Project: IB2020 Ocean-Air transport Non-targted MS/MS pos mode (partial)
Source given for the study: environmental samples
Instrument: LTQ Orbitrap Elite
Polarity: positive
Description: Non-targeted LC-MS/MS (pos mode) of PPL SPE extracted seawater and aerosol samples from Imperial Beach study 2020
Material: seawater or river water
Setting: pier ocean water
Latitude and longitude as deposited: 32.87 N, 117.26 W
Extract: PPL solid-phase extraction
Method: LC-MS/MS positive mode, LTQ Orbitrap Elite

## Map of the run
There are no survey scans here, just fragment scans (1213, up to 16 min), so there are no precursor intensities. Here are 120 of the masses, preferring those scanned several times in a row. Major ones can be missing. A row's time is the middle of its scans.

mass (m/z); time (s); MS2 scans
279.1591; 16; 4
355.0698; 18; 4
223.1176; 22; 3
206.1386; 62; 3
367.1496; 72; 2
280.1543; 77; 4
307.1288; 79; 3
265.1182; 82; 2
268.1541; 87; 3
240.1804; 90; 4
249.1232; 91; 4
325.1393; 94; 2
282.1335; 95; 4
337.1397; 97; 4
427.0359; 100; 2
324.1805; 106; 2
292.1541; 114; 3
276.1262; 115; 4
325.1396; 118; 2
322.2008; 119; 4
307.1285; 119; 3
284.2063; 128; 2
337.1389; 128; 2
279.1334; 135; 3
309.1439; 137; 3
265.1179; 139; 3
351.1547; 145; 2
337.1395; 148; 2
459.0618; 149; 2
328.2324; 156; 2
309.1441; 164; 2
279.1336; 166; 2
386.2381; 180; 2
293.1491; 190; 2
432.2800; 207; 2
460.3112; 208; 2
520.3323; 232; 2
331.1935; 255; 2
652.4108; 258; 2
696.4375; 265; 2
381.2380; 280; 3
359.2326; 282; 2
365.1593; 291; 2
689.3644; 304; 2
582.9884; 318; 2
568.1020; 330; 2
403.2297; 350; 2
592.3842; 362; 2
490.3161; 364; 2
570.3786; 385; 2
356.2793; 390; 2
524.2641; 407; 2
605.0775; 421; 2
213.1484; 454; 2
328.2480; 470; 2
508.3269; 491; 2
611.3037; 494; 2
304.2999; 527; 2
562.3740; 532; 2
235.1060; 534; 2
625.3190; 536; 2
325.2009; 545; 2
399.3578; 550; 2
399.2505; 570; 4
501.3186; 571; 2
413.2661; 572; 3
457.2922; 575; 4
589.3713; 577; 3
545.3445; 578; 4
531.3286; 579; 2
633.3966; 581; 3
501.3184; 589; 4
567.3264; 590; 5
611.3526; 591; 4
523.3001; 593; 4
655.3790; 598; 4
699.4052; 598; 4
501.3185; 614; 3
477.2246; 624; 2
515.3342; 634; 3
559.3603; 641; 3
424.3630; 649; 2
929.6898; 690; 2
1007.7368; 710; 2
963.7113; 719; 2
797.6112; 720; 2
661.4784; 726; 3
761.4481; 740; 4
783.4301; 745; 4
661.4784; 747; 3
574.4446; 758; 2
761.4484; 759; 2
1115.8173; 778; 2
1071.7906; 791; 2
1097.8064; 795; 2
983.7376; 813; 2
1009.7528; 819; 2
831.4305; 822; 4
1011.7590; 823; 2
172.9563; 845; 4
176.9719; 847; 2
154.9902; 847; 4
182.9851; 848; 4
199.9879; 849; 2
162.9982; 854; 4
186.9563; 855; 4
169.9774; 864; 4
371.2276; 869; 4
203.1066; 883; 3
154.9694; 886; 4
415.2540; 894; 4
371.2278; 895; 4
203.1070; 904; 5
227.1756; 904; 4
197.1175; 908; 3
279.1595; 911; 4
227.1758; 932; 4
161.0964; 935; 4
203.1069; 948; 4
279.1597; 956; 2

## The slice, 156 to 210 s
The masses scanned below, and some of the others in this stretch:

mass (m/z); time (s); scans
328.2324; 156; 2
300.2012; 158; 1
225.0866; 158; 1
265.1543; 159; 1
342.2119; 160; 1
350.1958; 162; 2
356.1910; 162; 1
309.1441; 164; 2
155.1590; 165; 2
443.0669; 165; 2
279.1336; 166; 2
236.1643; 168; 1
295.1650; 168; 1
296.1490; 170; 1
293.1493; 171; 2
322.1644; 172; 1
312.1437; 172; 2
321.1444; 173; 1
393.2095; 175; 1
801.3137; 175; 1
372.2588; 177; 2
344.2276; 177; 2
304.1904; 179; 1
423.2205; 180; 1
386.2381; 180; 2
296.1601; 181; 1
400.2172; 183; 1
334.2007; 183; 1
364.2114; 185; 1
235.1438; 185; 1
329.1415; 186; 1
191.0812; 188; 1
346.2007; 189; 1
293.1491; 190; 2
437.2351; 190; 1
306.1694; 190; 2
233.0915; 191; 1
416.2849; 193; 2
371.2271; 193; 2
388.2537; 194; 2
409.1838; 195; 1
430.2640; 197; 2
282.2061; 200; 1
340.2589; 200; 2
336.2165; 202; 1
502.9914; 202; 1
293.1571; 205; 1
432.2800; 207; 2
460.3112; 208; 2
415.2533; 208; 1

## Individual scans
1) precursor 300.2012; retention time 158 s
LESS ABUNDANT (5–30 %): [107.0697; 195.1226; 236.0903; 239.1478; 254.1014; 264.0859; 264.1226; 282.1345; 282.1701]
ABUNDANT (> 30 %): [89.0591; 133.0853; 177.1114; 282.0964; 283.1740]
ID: Losses from the precursor: NH3 to 283.1740. [M+NH4]+ of C12H26O7; best candidate, uncertain: Hexaethylene glycol, OCCOCCOCCOCCOCCOCCO. This scan alone may not settle the call. Estimated probability 0.54.
Possible structures for C12H26O7 [M+NH4]+ (probability):
Hexaethylene glycol, OCCOCCOCCOCCOCCOCCO 0.54
not listed 0.46

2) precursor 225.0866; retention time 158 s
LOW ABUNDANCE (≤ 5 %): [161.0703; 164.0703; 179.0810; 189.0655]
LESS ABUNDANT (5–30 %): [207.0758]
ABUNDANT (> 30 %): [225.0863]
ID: C10H13N2O4+; most likely C10H12N2O4 as [M+H]+. No structure assigned. Estimated probability 0.89.

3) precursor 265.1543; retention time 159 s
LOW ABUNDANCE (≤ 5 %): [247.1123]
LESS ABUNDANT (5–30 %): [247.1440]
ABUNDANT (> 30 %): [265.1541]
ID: The ion is C14H21N2O3+.

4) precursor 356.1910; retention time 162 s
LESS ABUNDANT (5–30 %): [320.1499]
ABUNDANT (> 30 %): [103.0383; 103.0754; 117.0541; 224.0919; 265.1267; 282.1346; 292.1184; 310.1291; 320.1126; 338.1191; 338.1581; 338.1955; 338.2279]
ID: Losses from the precursor: C3H9NO2 to 265.1267. Ion formula probably C14H30NO9+. This scan alone may not settle the call.

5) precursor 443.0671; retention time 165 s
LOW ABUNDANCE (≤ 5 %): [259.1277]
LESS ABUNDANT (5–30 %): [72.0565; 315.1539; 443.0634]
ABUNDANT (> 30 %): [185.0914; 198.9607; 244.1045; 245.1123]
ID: Formula candidates: C18H20ClN2O7S+, score 0.14. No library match.

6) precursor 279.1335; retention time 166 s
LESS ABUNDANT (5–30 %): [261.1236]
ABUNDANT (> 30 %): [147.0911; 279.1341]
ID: Losses from the precursor: C5H8O4 to 147.0911. [M+H]+ of C14H18N2O4, probably alpha-ribazole, Cc1cc2ncn(C3OC(CO)C(O)C3O)c2cc1C. Estimated probability 0.81.
Possible structures for C14H18N2O4 [M+H]+ (probability):
alpha-ribazole, Cc1cc2ncn(C3OC(CO)C(O)C3O)c2cc1C 0.81
not listed 0.19

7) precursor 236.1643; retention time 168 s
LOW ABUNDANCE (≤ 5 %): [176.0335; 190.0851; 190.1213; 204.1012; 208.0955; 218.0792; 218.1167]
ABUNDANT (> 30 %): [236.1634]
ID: Losses from the precursor: C2H6O to 190.1213. Ion formula probably C14H22NO2+. This scan alone may not settle the call.

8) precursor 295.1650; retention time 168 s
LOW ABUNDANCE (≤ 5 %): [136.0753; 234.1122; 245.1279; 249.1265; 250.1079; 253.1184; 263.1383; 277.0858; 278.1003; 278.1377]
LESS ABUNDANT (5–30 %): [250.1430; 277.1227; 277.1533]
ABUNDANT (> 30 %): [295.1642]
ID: Losses from the precursor: NH3 to 278.1377, H2O to 277.1533, CH4O to 263.1383, CH3NO to 250.1430. C15H23N2O4+; most likely C15H22N2O4 as [M+H]+. No structure assigned. This scan alone may not settle the call. Estimated probability 0.76.

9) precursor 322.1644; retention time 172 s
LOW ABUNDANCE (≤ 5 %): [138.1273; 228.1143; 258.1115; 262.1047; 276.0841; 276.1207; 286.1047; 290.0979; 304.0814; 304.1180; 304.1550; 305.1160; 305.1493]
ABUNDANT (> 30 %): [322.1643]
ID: Losses from the precursor: C2H6O to 276.1207. Ion formula probably C17H24NO5+. The call may need more than this one scan.

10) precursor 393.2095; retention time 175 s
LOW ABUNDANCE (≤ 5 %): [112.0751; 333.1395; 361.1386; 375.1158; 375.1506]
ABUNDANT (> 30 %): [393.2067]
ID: Ion formula probably C16H34NaO9+. Another ion of the same compound would help confirm this.

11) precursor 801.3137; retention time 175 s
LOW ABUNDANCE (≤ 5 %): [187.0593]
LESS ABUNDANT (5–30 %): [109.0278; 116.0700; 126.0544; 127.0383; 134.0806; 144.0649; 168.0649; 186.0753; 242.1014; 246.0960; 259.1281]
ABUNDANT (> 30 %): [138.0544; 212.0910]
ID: Ion formula probably C32H53N2O21+. Estimated probability 0.65.

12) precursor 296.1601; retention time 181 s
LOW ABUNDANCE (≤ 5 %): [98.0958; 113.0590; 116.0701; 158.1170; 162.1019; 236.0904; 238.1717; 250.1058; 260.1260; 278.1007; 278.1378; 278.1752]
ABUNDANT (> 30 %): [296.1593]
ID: Fragments with one fitting formula: 162.1019 C9H12N3+, 158.1170 C8H16NO2+, 116.0701 C5H10NO2+, 113.0590 C6H9O2+, 98.0958 C6H12N+. No confident formula. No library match.

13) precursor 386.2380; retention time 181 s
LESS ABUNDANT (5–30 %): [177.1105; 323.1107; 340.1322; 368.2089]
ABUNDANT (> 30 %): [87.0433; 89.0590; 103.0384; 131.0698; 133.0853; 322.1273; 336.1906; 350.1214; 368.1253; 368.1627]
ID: C16H36NO9+; most likely C16H32O9 as [M+NH4]+. No structure assigned.

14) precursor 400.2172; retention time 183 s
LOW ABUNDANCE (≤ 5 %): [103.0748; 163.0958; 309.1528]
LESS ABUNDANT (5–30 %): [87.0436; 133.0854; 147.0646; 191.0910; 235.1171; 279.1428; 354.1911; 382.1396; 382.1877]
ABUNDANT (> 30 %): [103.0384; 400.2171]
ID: C16H34NO10+; most likely C16H30O10 as [M+NH4]+. No structure assigned. Estimated probability 0.87.
Possible structures for C16H30O10 [M+NH4]+ (probability):
COC(=O)CCOCCOCCOCCOCCOCCOCC(=O)O 0.14
CCOC(=O)COCCOCCOCCOCCOCCOCC(=O)O (in silico) 0.11
not listed 0.75

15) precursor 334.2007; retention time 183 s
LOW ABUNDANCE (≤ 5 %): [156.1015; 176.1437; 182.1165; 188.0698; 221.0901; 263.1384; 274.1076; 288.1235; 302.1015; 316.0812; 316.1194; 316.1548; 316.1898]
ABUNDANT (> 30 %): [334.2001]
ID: Losses from the precursor: H2O to 316.1898. Ion formula probably C19H28NO4+. This scan alone may not settle the call.

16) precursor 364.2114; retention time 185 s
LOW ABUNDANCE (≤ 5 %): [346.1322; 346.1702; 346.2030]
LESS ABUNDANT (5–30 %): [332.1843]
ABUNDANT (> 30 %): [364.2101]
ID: Losses from the precursor: CH4O to 332.1843. Ion formula probably C20H30NO5+. Estimated probability 0.67.

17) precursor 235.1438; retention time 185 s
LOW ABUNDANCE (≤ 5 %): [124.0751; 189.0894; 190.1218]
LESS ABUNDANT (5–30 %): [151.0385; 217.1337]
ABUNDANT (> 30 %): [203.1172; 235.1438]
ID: Losses from the precursor: CH4O to 203.1172. Ion formula probably C13H19N2O2+. Estimated probability 0.84.

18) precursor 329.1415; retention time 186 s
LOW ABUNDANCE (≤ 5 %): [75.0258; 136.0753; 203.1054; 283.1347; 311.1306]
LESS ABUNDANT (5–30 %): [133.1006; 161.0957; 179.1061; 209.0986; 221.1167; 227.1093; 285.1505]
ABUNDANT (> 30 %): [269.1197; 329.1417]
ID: Level 4: C16H24O5S | [M+H]+.

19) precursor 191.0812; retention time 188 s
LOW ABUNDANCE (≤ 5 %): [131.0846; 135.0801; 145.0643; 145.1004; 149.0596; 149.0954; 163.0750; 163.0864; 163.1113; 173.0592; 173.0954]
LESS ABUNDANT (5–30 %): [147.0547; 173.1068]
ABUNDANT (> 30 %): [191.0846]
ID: Ion formula probably C10H11N2O2+.

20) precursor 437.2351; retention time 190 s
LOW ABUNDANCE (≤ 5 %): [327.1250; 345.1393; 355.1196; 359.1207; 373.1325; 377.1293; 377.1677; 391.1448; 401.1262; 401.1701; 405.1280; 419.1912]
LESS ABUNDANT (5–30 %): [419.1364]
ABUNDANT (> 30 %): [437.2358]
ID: The ion is C18H38NaO10+. Another ion of the same compound would help confirm this.

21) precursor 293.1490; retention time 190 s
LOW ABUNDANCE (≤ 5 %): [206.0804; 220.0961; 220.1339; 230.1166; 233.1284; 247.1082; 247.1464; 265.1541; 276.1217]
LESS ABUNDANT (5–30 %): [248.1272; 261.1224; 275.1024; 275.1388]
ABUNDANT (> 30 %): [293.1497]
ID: Losses from the precursor: NH3 to 276.1217, CH4O to 261.1224, CH3NO to 248.1272. C15H21N2O4+; most likely C15H20N2O4 as [M+H]+. No structure assigned. Estimated probability 0.75.
Possible structures for C15H20N2O4 [M+H]+ (probability):
Bripiodionen, CC(C)C1OC(=C2C(=O)C(CC(N)=O)N=C2O)C=CC1C 0.12
Epiderstatin, CC1CC(C)C(O)=NC1=CC(=O)CC1CC(=O)N=C(O)C1 0.09
not listed 0.79

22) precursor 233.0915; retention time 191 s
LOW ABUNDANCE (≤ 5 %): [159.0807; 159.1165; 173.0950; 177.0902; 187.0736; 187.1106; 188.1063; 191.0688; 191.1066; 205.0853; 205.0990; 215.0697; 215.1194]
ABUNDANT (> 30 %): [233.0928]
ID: No confident formula. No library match.

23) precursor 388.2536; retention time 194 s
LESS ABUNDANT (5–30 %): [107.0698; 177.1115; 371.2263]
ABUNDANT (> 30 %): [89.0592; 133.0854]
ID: Losses from the precursor: NH3 to 371.2263. [M+NH4]+ of C16H34O9, probably Octaethylene glycol, OCCOCCOCCOCCOCCOCCOCCOCCO. Estimated probability 0.90.
Possible structures for C16H34O9 [M+NH4]+ (probability):
Octaethylene glycol, OCCOCCOCCOCCOCCOCCOCCOCCO 0.90
not listed 0.10

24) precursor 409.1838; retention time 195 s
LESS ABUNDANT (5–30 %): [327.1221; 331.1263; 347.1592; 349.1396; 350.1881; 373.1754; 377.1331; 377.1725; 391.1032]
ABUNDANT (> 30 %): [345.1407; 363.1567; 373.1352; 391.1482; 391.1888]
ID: Comes out with scan 23, and the two masses fit one molecule, C16H34O9, as [M+NH4]+ there and [M+K]+ here. The ion is then C16H34KO9+.

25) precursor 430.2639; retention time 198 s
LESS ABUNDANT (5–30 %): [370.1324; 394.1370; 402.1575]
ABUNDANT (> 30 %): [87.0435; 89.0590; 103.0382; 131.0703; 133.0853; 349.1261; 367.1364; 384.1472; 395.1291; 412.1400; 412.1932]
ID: C18H40NO10+; most likely C18H36O10 as [M+NH4]+. No structure assigned.

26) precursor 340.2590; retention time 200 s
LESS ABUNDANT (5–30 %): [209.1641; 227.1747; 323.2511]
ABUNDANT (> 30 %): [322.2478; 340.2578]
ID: Losses from the precursor: H2O to 322.2478. [M+H]+ of C18H33N3O3, probably O=C1CCCCCNC(=O)CCCCCNC(=O)CCCCCN1. Estimated probability 0.75.
Possible structures for C18H33N3O3 [M+H]+ (probability):
O=C1CCCCCNC(=O)CCCCCNC(=O)CCCCCN1 0.75
not listed 0.25

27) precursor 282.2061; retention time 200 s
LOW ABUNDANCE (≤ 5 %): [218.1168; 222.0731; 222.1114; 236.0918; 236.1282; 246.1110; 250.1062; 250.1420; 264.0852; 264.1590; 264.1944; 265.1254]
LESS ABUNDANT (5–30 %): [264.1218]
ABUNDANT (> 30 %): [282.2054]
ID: Losses from the precursor: H2O to 264.1944. Ion formula probably C16H28NO3+. The call may need more than this one scan.

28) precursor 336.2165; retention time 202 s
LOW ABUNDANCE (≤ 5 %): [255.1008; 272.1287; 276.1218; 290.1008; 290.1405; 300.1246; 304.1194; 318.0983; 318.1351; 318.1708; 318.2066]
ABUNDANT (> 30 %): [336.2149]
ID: Likely calcium adduct ion: CaC13H34N3O4+. Estimated probability 0.58.

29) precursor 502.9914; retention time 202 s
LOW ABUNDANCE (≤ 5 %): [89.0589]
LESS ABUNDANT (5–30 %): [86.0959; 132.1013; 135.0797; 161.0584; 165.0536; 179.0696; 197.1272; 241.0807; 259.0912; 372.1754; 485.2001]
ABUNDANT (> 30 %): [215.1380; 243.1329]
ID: Fragments with one fitting formula: 135.0797 C9H11O+, 132.1013 C6H14NO2+, 86.0959 C5H12N+. No confident formula. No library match.

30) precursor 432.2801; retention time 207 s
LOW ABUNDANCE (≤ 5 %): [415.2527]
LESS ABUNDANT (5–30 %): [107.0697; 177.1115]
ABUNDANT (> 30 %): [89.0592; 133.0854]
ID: [M+NH4]+ of C18H38O10, probably Nonaethylene glycol, OCCOCCOCCOCCOCCOCCOCCOCCOCCO. Estimated probability 0.88.
Possible structures for C18H38O10 [M+NH4]+ (probability):
Nonaethylene glycol, OCCOCCOCCOCCOCCOCCOCCOCCOCCO 0.88
not listed 0.12

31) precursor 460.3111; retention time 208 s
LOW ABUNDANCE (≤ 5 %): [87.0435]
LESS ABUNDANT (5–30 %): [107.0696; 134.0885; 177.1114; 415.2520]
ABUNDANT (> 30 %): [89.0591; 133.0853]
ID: [M+NH4]+ of C20H42O10; best candidate, uncertain: PEG-10EO, CCOCCOCCOCCOCCOCCOCCOCCOCCOCCO. Estimated probability 0.55.
Possible structures for C20H42O10 [M+NH4]+ (probability):
PEG-10EO, CCOCCOCCOCCOCCOCCOCCOCCOCCOCCO 0.55
not listed 0.45

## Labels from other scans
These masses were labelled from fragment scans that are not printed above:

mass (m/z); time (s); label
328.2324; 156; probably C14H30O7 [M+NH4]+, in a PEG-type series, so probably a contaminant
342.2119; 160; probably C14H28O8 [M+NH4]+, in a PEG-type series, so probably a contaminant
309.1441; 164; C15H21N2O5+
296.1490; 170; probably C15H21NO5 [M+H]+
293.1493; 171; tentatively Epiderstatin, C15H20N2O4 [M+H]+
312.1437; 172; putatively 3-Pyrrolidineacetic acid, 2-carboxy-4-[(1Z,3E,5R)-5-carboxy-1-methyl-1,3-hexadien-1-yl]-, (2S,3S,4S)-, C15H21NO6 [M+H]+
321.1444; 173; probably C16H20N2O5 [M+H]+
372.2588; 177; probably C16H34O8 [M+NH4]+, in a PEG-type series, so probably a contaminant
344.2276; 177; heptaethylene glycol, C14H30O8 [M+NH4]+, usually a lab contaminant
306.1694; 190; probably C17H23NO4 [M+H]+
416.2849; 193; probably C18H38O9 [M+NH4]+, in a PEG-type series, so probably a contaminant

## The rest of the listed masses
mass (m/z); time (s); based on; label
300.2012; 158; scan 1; tentatively Hexaethylene glycol, C12H26O7 [M+NH4]+, usually a lab contaminant
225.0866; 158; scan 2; probably C10H12N2O4 [M+H]+
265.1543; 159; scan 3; probably C14H21N2O3+
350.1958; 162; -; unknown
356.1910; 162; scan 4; tentatively C14H30NO9+
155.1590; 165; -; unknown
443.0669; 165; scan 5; unknown
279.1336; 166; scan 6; likely alpha-ribazole, C14H18N2O4 [M+H]+
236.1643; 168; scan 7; tentatively C14H22NO2+
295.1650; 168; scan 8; probably C15H22N2O4 [M+H]+
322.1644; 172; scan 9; tentatively C17H24NO5+
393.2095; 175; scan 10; tentatively C16H34NaO9+
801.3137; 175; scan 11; tentatively C32H53N2O21+
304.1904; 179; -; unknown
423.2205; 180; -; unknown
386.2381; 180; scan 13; probably C16H32O9 [M+NH4]+, in a PEG-type series, so probably a contaminant
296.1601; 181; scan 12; unknown
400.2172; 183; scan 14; probably C16H30O10 [M+NH4]+
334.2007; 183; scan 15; tentatively C19H28NO4+
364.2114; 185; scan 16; tentatively C20H30NO5+
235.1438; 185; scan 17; tentatively C13H19N2O2+
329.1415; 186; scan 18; probably C16H24O5S [M+H]+
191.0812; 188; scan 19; tentatively C10H11N2O2+
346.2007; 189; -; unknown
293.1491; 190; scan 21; probably C15H20N2O4 [M+H]+
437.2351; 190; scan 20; probably C18H38NaO10+
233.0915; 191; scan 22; unknown
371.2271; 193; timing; probably [M+H]+ of the molecule that gives 388.2537 (likely Octaethylene glycol), usually a lab contaminant
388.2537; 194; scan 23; likely Octaethylene glycol, C16H34O9 [M+NH4]+, usually a lab contaminant
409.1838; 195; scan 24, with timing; probably [M+K]+ of the molecule that gives 388.2537 (likely Octaethylene glycol), usually a lab contaminant
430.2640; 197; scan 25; probably C18H36O10 [M+NH4]+, in a PEG-type series, so probably a contaminant
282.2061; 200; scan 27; tentatively C16H28NO3+
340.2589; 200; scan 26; likely O=C1CCCCCNC(=O)CCCCCNC(=O)CCCCCN1, C18H33N3O3 [M+H]+, usually a lab contaminant
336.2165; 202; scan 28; probably a calcium adduct ion
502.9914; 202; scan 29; unknown
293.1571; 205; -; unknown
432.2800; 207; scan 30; likely Nonaethylene glycol, C18H38O10 [M+NH4]+, usually a lab contaminant
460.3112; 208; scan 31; tentatively PEG-10EO, C20H42O10 [M+NH4]+, usually a lab contaminant
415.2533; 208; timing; probably [M+H]+ of the molecule that gives 432.2800 (likely Nonaethylene glycol), usually a lab contaminant

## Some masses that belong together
- At 194 s, 3 masses probably come from one molecule, likely Octaethylene glycol (C16H34O9), usually a lab contaminant: 388.2537 [M+NH4]+, 371.2271 [M+H]+ and 409.1838 [M+K]+.
- At 207 s, 2 masses probably come from one molecule, likely Nonaethylene glycol (C18H38O10), usually a lab contaminant: 432.2800 [M+NH4]+ and 415.2533 [M+H]+.